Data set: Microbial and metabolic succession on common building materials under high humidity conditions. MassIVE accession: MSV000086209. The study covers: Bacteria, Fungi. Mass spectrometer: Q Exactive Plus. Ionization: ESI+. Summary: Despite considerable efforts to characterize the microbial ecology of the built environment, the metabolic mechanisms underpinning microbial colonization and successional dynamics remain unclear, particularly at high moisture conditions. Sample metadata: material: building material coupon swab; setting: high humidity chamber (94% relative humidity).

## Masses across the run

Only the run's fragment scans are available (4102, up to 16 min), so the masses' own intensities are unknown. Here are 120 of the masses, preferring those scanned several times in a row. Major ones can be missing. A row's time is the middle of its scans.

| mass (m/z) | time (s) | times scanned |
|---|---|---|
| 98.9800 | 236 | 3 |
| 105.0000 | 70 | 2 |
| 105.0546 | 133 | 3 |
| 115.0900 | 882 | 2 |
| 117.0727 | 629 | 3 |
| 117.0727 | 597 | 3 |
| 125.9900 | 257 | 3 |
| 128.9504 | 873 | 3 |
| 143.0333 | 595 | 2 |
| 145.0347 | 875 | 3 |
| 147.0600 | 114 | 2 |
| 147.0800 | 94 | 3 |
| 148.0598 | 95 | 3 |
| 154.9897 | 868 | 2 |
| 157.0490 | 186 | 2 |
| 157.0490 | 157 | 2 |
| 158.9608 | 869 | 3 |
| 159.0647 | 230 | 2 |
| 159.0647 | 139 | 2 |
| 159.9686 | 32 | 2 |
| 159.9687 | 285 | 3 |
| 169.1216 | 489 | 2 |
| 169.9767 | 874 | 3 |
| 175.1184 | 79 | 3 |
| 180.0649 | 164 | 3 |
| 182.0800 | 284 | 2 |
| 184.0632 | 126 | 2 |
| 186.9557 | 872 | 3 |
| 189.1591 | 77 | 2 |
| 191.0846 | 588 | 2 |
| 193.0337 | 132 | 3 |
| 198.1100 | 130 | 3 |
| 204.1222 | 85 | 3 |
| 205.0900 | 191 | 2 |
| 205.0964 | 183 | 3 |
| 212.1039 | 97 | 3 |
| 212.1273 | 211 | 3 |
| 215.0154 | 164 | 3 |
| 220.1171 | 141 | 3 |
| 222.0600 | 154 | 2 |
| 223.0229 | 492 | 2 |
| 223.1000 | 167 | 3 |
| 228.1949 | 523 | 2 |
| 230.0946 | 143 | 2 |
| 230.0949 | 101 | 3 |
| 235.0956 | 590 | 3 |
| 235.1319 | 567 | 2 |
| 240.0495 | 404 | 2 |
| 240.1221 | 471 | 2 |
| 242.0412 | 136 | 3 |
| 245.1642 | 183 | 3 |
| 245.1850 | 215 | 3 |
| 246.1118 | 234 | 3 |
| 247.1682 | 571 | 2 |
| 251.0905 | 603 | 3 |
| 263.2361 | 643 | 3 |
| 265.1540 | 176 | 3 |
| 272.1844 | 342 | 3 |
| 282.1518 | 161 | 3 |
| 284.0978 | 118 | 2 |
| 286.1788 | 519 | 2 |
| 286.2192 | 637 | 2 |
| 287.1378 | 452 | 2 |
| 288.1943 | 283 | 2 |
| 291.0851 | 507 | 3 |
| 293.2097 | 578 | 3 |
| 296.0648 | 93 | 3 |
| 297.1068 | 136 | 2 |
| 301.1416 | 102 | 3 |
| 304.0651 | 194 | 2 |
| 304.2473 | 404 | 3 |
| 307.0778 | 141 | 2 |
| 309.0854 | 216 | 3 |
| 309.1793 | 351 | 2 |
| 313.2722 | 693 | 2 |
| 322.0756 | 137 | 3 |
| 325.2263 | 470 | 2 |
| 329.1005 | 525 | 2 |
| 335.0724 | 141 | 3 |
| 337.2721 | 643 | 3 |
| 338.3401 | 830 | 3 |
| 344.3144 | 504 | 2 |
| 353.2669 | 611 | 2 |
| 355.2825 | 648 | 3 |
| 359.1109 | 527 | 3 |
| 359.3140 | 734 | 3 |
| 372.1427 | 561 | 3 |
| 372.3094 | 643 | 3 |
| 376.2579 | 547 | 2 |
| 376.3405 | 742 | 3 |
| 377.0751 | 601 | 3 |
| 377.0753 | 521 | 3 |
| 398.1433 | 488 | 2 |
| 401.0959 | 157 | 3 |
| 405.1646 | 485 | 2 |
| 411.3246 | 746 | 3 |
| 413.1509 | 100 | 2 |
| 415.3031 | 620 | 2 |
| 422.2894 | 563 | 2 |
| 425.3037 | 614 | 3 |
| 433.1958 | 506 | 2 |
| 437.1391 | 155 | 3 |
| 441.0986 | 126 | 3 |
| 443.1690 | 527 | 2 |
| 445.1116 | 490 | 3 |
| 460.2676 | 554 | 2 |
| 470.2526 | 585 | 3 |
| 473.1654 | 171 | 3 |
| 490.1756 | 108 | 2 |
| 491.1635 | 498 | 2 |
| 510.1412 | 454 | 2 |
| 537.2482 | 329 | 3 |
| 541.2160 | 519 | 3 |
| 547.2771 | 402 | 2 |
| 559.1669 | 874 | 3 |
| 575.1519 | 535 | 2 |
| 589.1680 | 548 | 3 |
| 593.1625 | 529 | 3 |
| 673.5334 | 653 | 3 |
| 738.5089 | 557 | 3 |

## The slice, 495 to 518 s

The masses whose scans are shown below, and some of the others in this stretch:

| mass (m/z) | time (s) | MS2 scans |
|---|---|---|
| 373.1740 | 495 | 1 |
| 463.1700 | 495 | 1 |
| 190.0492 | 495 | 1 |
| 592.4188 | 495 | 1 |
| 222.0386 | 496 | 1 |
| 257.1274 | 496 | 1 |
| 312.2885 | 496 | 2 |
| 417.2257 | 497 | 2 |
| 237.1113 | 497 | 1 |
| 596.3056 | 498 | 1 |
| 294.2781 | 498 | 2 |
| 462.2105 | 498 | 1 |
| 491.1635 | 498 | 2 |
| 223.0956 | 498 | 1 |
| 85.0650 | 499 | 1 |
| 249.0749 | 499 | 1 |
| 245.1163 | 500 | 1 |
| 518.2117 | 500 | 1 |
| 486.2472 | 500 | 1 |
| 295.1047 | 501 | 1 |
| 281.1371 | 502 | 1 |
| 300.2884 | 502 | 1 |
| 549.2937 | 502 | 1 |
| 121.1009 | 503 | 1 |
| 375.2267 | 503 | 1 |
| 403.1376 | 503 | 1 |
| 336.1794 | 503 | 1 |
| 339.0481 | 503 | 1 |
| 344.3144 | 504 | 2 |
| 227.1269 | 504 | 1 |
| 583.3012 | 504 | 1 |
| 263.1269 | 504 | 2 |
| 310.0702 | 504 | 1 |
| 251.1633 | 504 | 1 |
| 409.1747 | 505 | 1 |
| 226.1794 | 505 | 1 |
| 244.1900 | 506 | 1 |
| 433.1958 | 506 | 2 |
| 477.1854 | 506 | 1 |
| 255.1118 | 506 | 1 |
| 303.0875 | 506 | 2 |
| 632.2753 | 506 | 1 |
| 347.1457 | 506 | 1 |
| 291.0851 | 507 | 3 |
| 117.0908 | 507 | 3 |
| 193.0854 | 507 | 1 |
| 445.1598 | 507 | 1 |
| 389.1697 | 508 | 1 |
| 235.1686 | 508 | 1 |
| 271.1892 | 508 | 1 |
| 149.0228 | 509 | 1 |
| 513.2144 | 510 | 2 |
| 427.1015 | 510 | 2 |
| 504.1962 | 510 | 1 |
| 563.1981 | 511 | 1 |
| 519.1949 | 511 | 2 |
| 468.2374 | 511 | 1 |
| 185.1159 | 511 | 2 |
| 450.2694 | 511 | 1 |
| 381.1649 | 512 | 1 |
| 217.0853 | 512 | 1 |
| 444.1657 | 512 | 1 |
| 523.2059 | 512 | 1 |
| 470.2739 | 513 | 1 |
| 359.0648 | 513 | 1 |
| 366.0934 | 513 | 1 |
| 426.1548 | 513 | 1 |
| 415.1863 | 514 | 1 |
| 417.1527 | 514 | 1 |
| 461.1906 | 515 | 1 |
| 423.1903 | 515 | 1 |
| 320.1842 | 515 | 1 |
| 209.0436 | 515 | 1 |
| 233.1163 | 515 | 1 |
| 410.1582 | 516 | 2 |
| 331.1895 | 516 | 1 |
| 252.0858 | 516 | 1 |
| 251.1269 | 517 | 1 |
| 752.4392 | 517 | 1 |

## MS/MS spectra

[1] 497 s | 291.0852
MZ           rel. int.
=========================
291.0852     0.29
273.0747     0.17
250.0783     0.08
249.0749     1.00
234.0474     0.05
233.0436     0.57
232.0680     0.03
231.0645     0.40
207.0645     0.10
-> Fonsecin, C15H14O6, [M+H]+, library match (level 2). SMILES c1c(O)cc(OC)c2c(O)c3c(cc12)OC(C)(O)CC3=O. Compound class: Organoheterocyclic compounds / Naphthopyrans.
Peaks:
  291.0852 precursor
  273.0747 C15H13O5+ loss of H2O
  249.0749 C13H13O5+ loss of C2H2O
  233.0436 C12H9O5+ loss of C3H6O
  231.0645 C13H11O4+ loss of C2H4O2
  207.0645 C11H11O4+ loss of C4H4O2

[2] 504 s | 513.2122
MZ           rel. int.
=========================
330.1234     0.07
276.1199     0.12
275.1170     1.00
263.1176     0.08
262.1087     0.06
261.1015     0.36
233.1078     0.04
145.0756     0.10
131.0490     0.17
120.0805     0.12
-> Ion C29H29N4O5+, likely [M+H]+ of C29H28N4O5; structure open. Class: Carboxylic acids and derivatives.
Peaks:
  330.1234 C20H16N3O2+
  275.1170 C18H15N2O+
  263.1176 C17H15N2O+
  261.1015 C17H13N2O+
  145.0756 C9H9N2+
  131.0490 C9H7O+
  120.0805 C8H10N+

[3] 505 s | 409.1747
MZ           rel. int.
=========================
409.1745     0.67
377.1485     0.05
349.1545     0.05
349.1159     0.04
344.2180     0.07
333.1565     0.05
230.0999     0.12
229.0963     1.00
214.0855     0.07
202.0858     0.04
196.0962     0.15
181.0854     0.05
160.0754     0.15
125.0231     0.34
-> Ion C23H25N2O5+, likely [M+H]+ of C23H24N2O5; structure open.
Chance of each structure for C23H24N2O5 [M+H]+:
  COC(=O)c1c(CCc2c(-c3ccccc3)nc(N(C)C)oc2=O)cccc1OC, p=15%
  none of these, p=85%
Peaks:
  409.1745 precursor
  377.1485 C22H21N2O4+ loss of CH4O
  349.1545 C21H21N2O3+ loss of C2H4O2
  229.0963 C13H13N2O2+
  214.0855 C13H12NO2+
  196.0962 C10H14NO3+
  181.0854 C10H13O3+
  160.0754 C10H10NO+
  125.0231 C6H5O3+

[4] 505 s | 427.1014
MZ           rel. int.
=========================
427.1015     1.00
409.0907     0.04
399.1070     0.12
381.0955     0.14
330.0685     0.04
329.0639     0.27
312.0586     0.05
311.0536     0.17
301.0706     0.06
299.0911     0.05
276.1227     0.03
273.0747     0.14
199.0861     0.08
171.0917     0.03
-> The ion is C22H19O9+.
Peaks:
  427.1015 precursor
  409.0907 C22H17O8+ loss of H2O
  399.1070 C21H19O8+ loss of CO
  381.0955 C21H17O7+ loss of CH2O2
  329.0639 C17H13O7+ loss of C5H6O2
  311.0536 C17H11O6+
  301.0706 C16H13O6+
  299.0911 C17H15O5+
  273.0747 C15H13O5+

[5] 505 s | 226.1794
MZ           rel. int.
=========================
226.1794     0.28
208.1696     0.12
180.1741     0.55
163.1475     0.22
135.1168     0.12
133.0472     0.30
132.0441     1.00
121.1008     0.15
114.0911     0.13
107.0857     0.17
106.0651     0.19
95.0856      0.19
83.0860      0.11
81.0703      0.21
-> The ion is C13H24NO2+.
Peaks:
  226.1794 precursor
  208.1696 C13H22NO+ loss of H2O
  180.1741 C12H22N+ loss of CH2O2
  163.1475 C12H19+ loss of CH5NO2
  135.1168 C10H15+ loss of C3H9NO2
  121.1008 C9H13+
  114.0911 C6H12NO+
  107.0857 C8H11+
  106.0651 C7H8N+
  95.0856 C7H11+
  83.0860 C6H11+
  81.0703 C6H9+

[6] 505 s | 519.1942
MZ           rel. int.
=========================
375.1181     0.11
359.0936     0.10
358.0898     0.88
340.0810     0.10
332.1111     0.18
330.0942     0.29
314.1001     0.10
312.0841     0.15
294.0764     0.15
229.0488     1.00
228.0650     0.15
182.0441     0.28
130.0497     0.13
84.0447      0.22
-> Small ions: 130.0497 C5H8NO3+, 84.0447 C4H6NO+. Often a marker: 84.0447 (glutamate or glutamine fragment); isomers are possible.

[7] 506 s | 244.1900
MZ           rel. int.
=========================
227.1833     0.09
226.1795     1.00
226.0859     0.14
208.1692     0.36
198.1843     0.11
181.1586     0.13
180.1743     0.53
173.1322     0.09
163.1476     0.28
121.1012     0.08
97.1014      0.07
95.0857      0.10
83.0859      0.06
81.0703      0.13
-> Ion C13H26NO3+, likely [M+H]+ of C13H25NO3; structure open. Class: Fatty Acyls.
Chance of each structure for C13H25NO3 [M+H]+:
  13-amino-13-oxotridecanoic acid, NC(=O)CCCCCCCCCCCC(=O)O (in silico), p=21%
  none of these, p=79%
Peaks:
  226.1795 C13H24NO2+ loss of H2O
  208.1692 C13H22NO+ loss of 2 H2O
  198.1843 C12H24NO+ loss of CH2O2
  181.1586 C12H21O+ loss of CH5NO2
  180.1743 C12H22N+ loss of CH2O2 + H2O
  173.1322 C13H17+
  163.1476 C12H19+
  121.1012 C9H13+
  97.1014 C7H13+
  95.0857 C7H11+
  83.0859 C6H11+
  81.0703 C6H9+

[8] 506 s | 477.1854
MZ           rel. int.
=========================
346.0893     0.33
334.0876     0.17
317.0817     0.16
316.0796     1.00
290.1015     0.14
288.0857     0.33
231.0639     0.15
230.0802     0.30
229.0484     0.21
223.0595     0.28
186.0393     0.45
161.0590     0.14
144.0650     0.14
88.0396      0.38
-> Small ions: 144.0650 C6H10NO3+, 88.0396 C3H6NO2+.

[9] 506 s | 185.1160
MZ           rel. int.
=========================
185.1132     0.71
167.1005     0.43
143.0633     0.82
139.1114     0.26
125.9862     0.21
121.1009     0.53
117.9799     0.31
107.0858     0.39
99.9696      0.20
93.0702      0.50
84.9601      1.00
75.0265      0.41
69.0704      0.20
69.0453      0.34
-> Losses from the precursor: CH2O2 to 139.1114, CH2O2 + H2O to 121.1009. Small ions: 121.1009 C9H13+, 107.0858 C8H11+, 93.0702 C7H9+, 69.0704 C5H9+.

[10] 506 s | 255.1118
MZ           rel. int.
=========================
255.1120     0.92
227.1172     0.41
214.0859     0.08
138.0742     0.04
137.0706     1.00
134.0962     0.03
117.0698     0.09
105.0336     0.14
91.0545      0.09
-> The ion is C15H15N2O2+.
Peaks:
  255.1120 precursor
  227.1172 C14H15N2O+ loss of CO
  214.0859 C13H12NO2+ loss of C2H3N
  137.0706 C7H9N2O+
  117.0698 C9H9+
  105.0336 C7H5O+
  91.0545 C7H7+

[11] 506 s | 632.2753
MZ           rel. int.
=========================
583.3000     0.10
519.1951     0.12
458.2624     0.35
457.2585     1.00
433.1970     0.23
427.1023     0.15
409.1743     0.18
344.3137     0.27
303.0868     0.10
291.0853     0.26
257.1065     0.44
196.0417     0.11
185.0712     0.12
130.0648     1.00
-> Small ions: 130.0648 C9H8N+. Often a marker: 130.0648 (indole methylene); isomers are possible.

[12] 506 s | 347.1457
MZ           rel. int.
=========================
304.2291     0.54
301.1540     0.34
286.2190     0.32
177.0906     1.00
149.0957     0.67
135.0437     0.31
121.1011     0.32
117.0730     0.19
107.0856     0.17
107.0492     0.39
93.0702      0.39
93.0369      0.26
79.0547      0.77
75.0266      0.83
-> Small ions: 149.0957 C10H13O+, 121.1011 C9H13+, 107.0856 C8H11+, 107.0492 C7H7O+, 93.0702 C7H9+, 79.0547 C6H7+.

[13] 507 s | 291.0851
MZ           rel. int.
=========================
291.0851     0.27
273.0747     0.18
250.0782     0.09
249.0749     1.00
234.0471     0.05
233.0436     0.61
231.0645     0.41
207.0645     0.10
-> Fonsecin, C15H14O6, [M+H]+, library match (level 2). SMILES c12c(cc3cc(O)cc(OC)c3c1O)OC(C)(O)CC2=O. Belongs to Organoheterocyclic compounds > Naphthopyrans.
Peaks:
  291.0851 precursor
  273.0747 C15H13O5+ loss of H2O
  249.0749 C13H13O5+ loss of C2H2O
  233.0436 C12H9O5+ loss of C3H6O
  231.0645 C13H11O4+ loss of C2H4O2
  207.0645 C11H11O4+ loss of C4H4O2

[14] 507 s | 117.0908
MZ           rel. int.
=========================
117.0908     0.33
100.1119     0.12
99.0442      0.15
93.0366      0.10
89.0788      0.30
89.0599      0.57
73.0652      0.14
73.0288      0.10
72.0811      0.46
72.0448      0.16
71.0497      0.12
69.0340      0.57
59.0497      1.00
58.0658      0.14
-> The ion is C6H13O2+.
Peaks:
  117.0908 precursor
  89.0599 C4H9O2+ loss of C2H4
  73.0652 C4H9O+ loss of C2H4O
  73.0288 C3H5O2+ loss of C3H8
  71.0497 C4H7O+ loss of C2H6O
  69.0340 C4H5O+
  59.0497 C3H7O+ loss of C3H6O

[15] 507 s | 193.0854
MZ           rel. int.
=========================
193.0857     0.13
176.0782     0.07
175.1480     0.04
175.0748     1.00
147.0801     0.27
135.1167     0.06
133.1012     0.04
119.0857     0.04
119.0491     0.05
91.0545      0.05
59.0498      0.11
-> The ion is C11H13O3+.
Peaks:
  193.0857 precursor
  175.0748 C11H11O2+ loss of H2O
  147.0801 C10H11O+ loss of CH2O2
  119.0857 C9H11+ loss of C2H2O3
  119.0491 C8H7O+ loss of C3H6O2
  91.0545 C7H7+
  59.0498 C3H7O+

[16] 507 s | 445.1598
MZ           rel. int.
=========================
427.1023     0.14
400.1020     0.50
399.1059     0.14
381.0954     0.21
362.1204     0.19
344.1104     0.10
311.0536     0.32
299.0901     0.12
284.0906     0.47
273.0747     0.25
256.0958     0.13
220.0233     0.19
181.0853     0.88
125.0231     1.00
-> Formula candidates: C22H25N2O8+ 0.12. Losses from the precursor: C2H7N to 400.1020. Small ions: 125.0231 C6H5O3+.

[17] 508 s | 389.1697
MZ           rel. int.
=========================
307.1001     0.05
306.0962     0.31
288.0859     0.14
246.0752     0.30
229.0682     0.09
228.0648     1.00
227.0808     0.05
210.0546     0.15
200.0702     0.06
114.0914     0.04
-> Ion formula probably C20H25N2O6+.
Chance of each structure for C20H21NO6 [M+NH4]+:
  Berkeleyamide B, CC(=O)OC(c1ccccc1)c1cc(=O)c(C(=O)NC(=O)CC(C)C)co1, p=16%
  CCC(C)C(=O)NC(=O)c1coc(C(OC(C)=O)c2ccccc2)cc1=O, p=3%
  none of these, p=81%
Peaks:
  306.0962 C15H16NO6+ loss of C5H9N
  288.0859 C15H14NO5+
  246.0752 C13H12NO4+
  228.0648 C13H10NO3+
  227.0808 C13H11N2O2+
  210.0546 C13H8NO2+
  200.0702 C12H10NO2+

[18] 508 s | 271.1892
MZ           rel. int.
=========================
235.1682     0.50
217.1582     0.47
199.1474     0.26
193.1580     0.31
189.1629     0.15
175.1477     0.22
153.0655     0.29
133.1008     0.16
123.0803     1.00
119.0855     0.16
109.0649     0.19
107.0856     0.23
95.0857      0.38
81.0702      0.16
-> Ion C15H27O4+, likely [M+H]+ of C15H26O4; structure open.
Peaks:
  235.1682 C15H23O2+ loss of 2 H2O
  217.1582 C15H21O+ loss of 3 H2O
  199.1474 C15H19+
  193.1580 C13H21O+ loss of C2H6O3
  189.1629 C14H21+
  175.1477 C13H19+
  133.1008 C10H13+
  123.0803 C8H11O+
  119.0855 C9H11+
  109.0649 C7H9O+
  107.0856 C8H11+
  95.0857 C7H11+
  81.0702 C6H9+

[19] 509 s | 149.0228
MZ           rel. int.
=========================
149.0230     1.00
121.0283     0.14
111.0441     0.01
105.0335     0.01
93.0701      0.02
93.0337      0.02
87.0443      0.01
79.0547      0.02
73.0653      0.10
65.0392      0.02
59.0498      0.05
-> The ion is C8H5O3+. Possibly formed in the source.

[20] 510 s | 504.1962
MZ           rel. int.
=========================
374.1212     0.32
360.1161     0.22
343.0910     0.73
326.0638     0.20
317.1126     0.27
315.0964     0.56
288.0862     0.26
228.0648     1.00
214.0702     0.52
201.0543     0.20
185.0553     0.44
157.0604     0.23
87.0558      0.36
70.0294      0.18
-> Formula candidates: C24H30N3O9+ 0.27. Small ions: 157.0604 C6H9N2O3+, 87.0558 C3H7N2O+, 70.0294 C3H4NO+.

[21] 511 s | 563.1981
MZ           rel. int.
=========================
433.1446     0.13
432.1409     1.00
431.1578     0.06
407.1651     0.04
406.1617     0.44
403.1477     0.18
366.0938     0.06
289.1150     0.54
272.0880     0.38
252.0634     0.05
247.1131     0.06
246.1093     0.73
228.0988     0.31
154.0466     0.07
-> Ion C28H32N2NaO9+, likely [M+Na]+ of C28H32N2O9; structure open. Another ion of the same compound would help confirm this.
Peaks:
  432.1409 C23H23NNaO6+
  431.1578 C23H24N2NaO5+
  406.1617 C22H25NNaO5+
  366.0938 C18H17NNaO6+
  289.1150 C13H18N2NaO4+
  272.0880 C13H15NNaO4+
  252.0634 C13H11NNaO3+
  246.1093 C12H17NNaO3+
  228.0988 C12H15NNaO2+
  154.0466 C5H9NNaO3+

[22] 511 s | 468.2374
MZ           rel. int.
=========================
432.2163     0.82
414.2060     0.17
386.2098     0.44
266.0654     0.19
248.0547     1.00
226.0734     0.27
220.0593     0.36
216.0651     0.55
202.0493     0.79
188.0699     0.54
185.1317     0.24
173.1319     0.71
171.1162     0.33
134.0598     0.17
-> Losses from the precursor: 2 H2O to 432.2163, 3 H2O to 414.2060. Small ions: 173.1319 C13H17+, 171.1162 C13H15+.

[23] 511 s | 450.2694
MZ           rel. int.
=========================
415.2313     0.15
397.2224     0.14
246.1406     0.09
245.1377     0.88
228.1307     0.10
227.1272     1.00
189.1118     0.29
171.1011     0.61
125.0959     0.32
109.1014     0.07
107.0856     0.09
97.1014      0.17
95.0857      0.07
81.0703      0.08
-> Ion formula probably C21H40NO9+.
Peaks:
  415.2313 C21H35O8+ loss of H2O + NH3
  397.2224 C21H33O7+ loss of 2 H2O + NH3
  245.1377 C12H21O5+
  227.1272 C12H19O4+
  189.1118 C9H17O4+
  171.1011 C9H15O3+
  125.0959 C8H13O+
  109.1014 C8H13+
  107.0856 C8H11+
  97.1014 C7H13+
  95.0857 C7H11+
  81.0703 C6H9+

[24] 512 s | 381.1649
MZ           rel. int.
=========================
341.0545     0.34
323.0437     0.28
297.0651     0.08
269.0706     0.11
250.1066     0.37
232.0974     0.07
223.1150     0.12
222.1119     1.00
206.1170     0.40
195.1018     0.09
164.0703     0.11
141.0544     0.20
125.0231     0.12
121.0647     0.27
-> Small ions: 141.0544 C7H9O3+, 125.0231 C6H5O3+, 121.0647 C8H9O+.

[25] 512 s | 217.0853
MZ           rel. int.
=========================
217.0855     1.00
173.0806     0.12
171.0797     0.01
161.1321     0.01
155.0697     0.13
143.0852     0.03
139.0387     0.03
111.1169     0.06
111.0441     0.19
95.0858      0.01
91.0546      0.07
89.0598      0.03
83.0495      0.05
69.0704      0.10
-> The ion is C13H13O3+.
Peaks:
  217.0855 precursor
  171.0797 C12H11O+ loss of CH2O2
  143.0852 C11H11+ loss of C2H2O3
  139.0387 C7H7O3+ loss of C6H6
  111.0441 C6H7O2+
  91.0546 C7H7+
  83.0495 C5H7O+
  69.0704 C5H9+

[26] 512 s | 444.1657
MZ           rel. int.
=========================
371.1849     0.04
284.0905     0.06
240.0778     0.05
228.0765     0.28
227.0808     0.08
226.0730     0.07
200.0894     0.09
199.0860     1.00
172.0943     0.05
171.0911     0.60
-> [M+H]+ of C24H21N5O4; best candidate, uncertain: BRD-K35234321-001-01-9, CC1C(=O)N2c3ccccc3C3(O)CC4C(=O)NC(C)(c5nc6ccccc6c(=O)n54)N1C23. Class: Diazanaphthalenes.
Chance of each structure for C24H21N5O4 [M+H]+:
  BRD-K35234321-001-01-9, CC1C(=O)N2c3ccccc3C3(O)CC4C(=O)NC(C)(c5nc6ccccc6c(=O)n54)N1C23, p=55%
  CC1NC2N(C1=O)c1ccccc1C21CC2c3nc4ccccc4c(=O)n3C(O1)C(=O)N2C, p=4%
  Fumiquinazoline, CC1NC2N(C1=O)c1ccccc1C21CC2C(=O)NC(C)(O1)c1nc3ccccc3c(=O)n12, p=3%
  none of these, p=38%
Peaks:
  284.0905 C16H14NO4+
  228.0765 C12H10N3O2+
  227.0808 C13H11N2O2+
  199.0860 C12H11N2O+
  171.0911 C11H11N2+

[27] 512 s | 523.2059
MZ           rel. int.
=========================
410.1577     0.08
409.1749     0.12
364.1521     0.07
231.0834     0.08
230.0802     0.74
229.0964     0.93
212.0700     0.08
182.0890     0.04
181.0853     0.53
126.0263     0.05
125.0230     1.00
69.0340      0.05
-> The ion is C28H31N2O8+. Another ion of the same compound would help confirm this.
Peaks:
  410.1577 C23H24NO6+
  409.1749 C23H25N2O5+
  364.1521 C22H22NO4+
  230.0802 C13H12NO3+
  229.0964 C13H13N2O2+
  212.0700 C13H10NO2+
  181.0853 C10H13O3+
  125.0230 C6H5O3+
  69.0340 C4H5O+

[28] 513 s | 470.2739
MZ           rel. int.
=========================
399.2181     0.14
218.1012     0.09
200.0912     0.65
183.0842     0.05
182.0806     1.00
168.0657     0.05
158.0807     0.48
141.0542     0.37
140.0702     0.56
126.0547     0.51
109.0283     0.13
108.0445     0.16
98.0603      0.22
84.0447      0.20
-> Formula candidates: C24H40NO8+ 0.74. If C24H40NO8+: assigned product ions: 218.1012 C9H16NO5+, 200.0912 C9H14NO4+, 182.0806 C9H12NO3+, 168.0657 C8H10NO3+, 158.0807 C7H12NO3+, 141.0542 C7H9O3+, 109.0283 C6H5O2+.

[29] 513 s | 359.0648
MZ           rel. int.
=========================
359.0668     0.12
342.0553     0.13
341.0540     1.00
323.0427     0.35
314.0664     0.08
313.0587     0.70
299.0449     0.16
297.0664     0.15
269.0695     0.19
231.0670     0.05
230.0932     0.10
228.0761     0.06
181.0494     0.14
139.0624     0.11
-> Formula candidates: C12H15N4O7S+ 0.18. Losses from the precursor: H2O to 341.0540, C2H4O2 to 299.0449.

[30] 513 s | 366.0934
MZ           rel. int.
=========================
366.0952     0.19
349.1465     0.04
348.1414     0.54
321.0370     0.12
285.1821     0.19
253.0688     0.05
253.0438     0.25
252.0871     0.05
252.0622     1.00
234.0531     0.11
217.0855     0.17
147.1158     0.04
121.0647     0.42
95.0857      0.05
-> Ion formula probably C18H17NNaO6+.
Chance of each structure for C18H17NO6 [M+Na]+:
  Pestalamide A, CC(CC(=O)NC(=O)c1coc(Cc2ccccc2)cc1=O)C(=O)O, p=38%
  none of these, p=62%
Peaks:
  366.0952 precursor
  321.0370 C16H10NaO6+ loss of C2H7N
  252.0871 C12H14NO5+
  252.0622 C13H11NNaO3+
  234.0531 C13H9NNaO2+
  217.0855 C13H13O3+
  121.0647 C8H9O+
  95.0857 C7H11+

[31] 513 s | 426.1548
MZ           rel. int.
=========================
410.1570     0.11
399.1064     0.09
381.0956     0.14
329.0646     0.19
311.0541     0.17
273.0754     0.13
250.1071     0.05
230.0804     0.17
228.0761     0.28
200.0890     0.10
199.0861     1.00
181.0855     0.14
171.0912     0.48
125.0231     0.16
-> The ion is C24H20N5O3+. Class: Diazanaphthalenes.
Chance of each structure:
  BRD-K35234321-001-01-9, CC1C(=O)N2c3ccccc3C3(O)CC4C(=O)NC(C)(c5nc6ccccc6c(=O)n54)N1C23 as [M+H-H2O]+, p=33%
  Fumiquinazoline, CC1NC2N(C1=O)c1ccccc1C21CC2C(=O)NC(C)(O1)c1nc3ccccc3c(=O)n12 as [M+H-H2O]+, p=13%
  O=C1NC2c3nc4ccccc4c(=O)n3C1CC21c2ccccc2N2C(=O)C3(CC3)NC21 as [M+H]+ (in silico), p=4%
  none of these, p=50%
Peaks:
  273.0754 C16H9N4O+
  230.0804 C13H12NO3+
  228.0761 C12H10N3O2+
  199.0861 C12H11N2O+
  181.0855 C10H13O3+
  171.0912 C11H11N2+
  125.0231 C6H5O3+

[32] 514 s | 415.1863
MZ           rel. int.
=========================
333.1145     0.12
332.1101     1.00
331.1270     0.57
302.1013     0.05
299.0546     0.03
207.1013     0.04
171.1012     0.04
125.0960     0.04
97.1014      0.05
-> Ion formula probably C22H27N2O6+. Another ion of the same compound would help confirm this.

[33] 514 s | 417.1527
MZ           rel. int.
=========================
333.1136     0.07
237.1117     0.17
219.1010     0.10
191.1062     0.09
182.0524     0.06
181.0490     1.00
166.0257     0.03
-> [M+H]+ of C22H24O8; a weak lead is CC=CC1=CC2=C(CO1)C(=O)C(C)(O)C(OC(=O)c1c(O)cc(OC)c(O)c1C)C2 or something close to it. Class: Azaphilones.
Chance of each structure for C22H24O8 [M+H]+:
  CC=CC1=CC2=C(CO1)C(=O)C(C)(O)C(OC(=O)c1c(O)cc(OC)c(O)c1C)C2, p=41%
  Comazaphilone C, CC=CC1=CC2=C(CO1)C(=O)C(C)(OC(=O)c1c(C)cc(O)c(O)c1OC)C(O)C2, p=5%
  none of these, p=54%
Peaks:
  237.1117 C13H17O4+
  219.1010 C13H15O3+
  191.1062 C12H15O2+
  181.0490 C9H9O4+

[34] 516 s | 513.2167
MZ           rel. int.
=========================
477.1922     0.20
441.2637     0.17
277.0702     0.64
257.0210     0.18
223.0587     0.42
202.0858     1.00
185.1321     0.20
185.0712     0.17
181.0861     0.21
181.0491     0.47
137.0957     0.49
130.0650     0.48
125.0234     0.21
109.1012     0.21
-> Small ions: 130.0650 C9H8N+, 125.0234 C6H5O3+, 109.1012 C8H13+. Often a marker: 130.0650 (indole methylene); isomers are possible.

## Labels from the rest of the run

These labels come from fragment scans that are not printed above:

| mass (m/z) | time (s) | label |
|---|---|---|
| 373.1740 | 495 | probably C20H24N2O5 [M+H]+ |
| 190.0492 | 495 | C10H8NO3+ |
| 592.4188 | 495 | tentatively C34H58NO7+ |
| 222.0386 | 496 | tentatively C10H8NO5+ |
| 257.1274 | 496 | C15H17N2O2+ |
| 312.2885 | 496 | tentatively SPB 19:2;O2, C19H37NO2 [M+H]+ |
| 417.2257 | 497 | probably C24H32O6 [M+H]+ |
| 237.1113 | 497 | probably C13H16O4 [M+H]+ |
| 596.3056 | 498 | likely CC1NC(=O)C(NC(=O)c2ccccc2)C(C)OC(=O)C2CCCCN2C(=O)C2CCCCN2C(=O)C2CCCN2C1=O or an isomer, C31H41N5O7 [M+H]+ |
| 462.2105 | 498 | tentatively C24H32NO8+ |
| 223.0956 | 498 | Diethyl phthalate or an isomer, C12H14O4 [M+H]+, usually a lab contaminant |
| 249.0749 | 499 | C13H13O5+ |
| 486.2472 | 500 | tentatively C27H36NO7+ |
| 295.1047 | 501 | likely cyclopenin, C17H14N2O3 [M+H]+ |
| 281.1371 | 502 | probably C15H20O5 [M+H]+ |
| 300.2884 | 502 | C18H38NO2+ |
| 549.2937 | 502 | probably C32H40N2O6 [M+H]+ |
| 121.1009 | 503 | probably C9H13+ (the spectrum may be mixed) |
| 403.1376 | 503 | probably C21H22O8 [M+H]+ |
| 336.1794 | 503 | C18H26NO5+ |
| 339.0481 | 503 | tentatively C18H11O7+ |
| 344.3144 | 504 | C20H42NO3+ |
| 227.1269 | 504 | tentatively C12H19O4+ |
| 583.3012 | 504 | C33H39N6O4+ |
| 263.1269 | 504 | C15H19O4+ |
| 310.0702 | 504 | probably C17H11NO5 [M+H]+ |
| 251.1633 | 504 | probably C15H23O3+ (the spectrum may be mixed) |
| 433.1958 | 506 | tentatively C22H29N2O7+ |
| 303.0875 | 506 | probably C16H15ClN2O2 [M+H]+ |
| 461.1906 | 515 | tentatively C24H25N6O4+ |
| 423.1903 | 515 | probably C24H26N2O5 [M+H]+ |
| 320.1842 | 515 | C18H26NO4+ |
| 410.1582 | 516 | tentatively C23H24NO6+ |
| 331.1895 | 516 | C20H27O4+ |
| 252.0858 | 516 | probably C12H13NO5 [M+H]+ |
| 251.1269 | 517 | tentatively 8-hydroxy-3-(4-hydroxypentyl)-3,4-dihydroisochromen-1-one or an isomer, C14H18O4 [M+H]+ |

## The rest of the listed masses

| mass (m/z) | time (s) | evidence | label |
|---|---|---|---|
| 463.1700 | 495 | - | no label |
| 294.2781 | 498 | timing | probably [M+H-H2O]+ of the molecule that gives 312.2885 (tentatively SPB 19:2;O2) |
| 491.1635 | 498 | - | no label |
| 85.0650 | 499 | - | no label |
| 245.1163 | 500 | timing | probably [M+H-2H2O]+ of the molecule that gives 281.1371 (C15H20O5) |
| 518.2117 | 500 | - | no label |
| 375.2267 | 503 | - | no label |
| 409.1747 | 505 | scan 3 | probably C23H24N2O5 [M+H]+ |
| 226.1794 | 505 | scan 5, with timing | probably [M+H-H2O]+ of the molecule that gives 244.1900 (C13H25NO3) |
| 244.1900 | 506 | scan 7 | probably C13H25NO3 [M+H]+ |
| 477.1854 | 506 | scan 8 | no label |
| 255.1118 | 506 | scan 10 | C15H15N2O2+ |
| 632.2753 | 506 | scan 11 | no label |
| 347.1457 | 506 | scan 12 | no label |
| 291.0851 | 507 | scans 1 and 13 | putatively Fonsecin, C15H14O6 [M+H]+ |
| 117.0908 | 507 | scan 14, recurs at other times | C6H13O2+ (perhaps background, or a peak's tail) |
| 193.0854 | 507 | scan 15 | C11H13O3+ |
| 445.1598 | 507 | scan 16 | no label |
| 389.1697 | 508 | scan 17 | tentatively C20H25N2O6+ |
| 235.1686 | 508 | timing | probably [M+H-2H2O]+ of the molecule that gives 271.1892 (C15H26O4) |
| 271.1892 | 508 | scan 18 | probably C15H26O4 [M+H]+ |
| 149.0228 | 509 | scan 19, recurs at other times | probably C8H5O3+ (perhaps background, or a peak's tail) |
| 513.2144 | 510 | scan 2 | probably C29H28N4O5 [M+H]+ |
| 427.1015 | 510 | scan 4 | C22H19O9+ |
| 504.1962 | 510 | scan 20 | no label |
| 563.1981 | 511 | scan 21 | probably C28H32N2O9 [M+Na]+ |
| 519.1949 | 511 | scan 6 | no label |
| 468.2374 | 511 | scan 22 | no label |
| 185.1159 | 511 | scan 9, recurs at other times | no label (perhaps background, or a peak's tail) |
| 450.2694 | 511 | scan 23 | tentatively C21H40NO9+ |
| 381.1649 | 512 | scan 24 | no label |
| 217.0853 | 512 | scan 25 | C13H13O3+ |
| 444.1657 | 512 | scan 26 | tentatively BRD-K35234321-001-01-9, C24H21N5O4 [M+H]+ |
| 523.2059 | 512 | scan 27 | probably C28H31N2O8+ |
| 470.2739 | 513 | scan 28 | no label |
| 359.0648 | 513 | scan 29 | no label |
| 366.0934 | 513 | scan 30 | tentatively C18H17NNaO6+ |
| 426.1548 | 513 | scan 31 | C24H20N5O3+ |
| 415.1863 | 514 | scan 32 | tentatively C22H27N2O6+ |
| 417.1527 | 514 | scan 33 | tentatively CC=CC1=CC2=C(CO1)C(=O)C(C)(O)C(OC(=O)c1c(O)cc(OC)c(O)c1C)C2 or an isomer, C22H24O8 [M+H]+ |
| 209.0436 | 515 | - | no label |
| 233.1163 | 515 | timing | probably [M+H-H2O]+ of the molecule that gives 251.1269 (C14H18O4) |
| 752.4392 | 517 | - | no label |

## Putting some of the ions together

- At 496 s, 2 masses probably come from one molecule, tentatively SPB 19:2;O2 (C19H37NO2): 312.2885 [M+H]+ and 294.2781 [M+H-H2O]+.
- At 502 s, 2 masses probably come from one molecule, C15H20O5: 281.1371 [M+H]+ and 245.1163 [M+H-2H2O]+.
- At 506 s, 2 masses probably come from one molecule, C13H25NO3: 244.1900 [M+H]+ and 226.1794 [M+H-H2O]+.
- At 508 s, 2 masses probably come from one molecule, C15H26O4: 271.1892 [M+H]+ and 235.1686 [M+H-2H2O]+.
- At 517 s, 2 masses probably come from one molecule, tentatively 8-hydroxy-3-(4-hydroxypentyl)-3,4-dihydroisochromen-1-one or an isomer (C14H18O4): 251.1269 [M+H]+ and 233.1163 [M+H-H2O]+.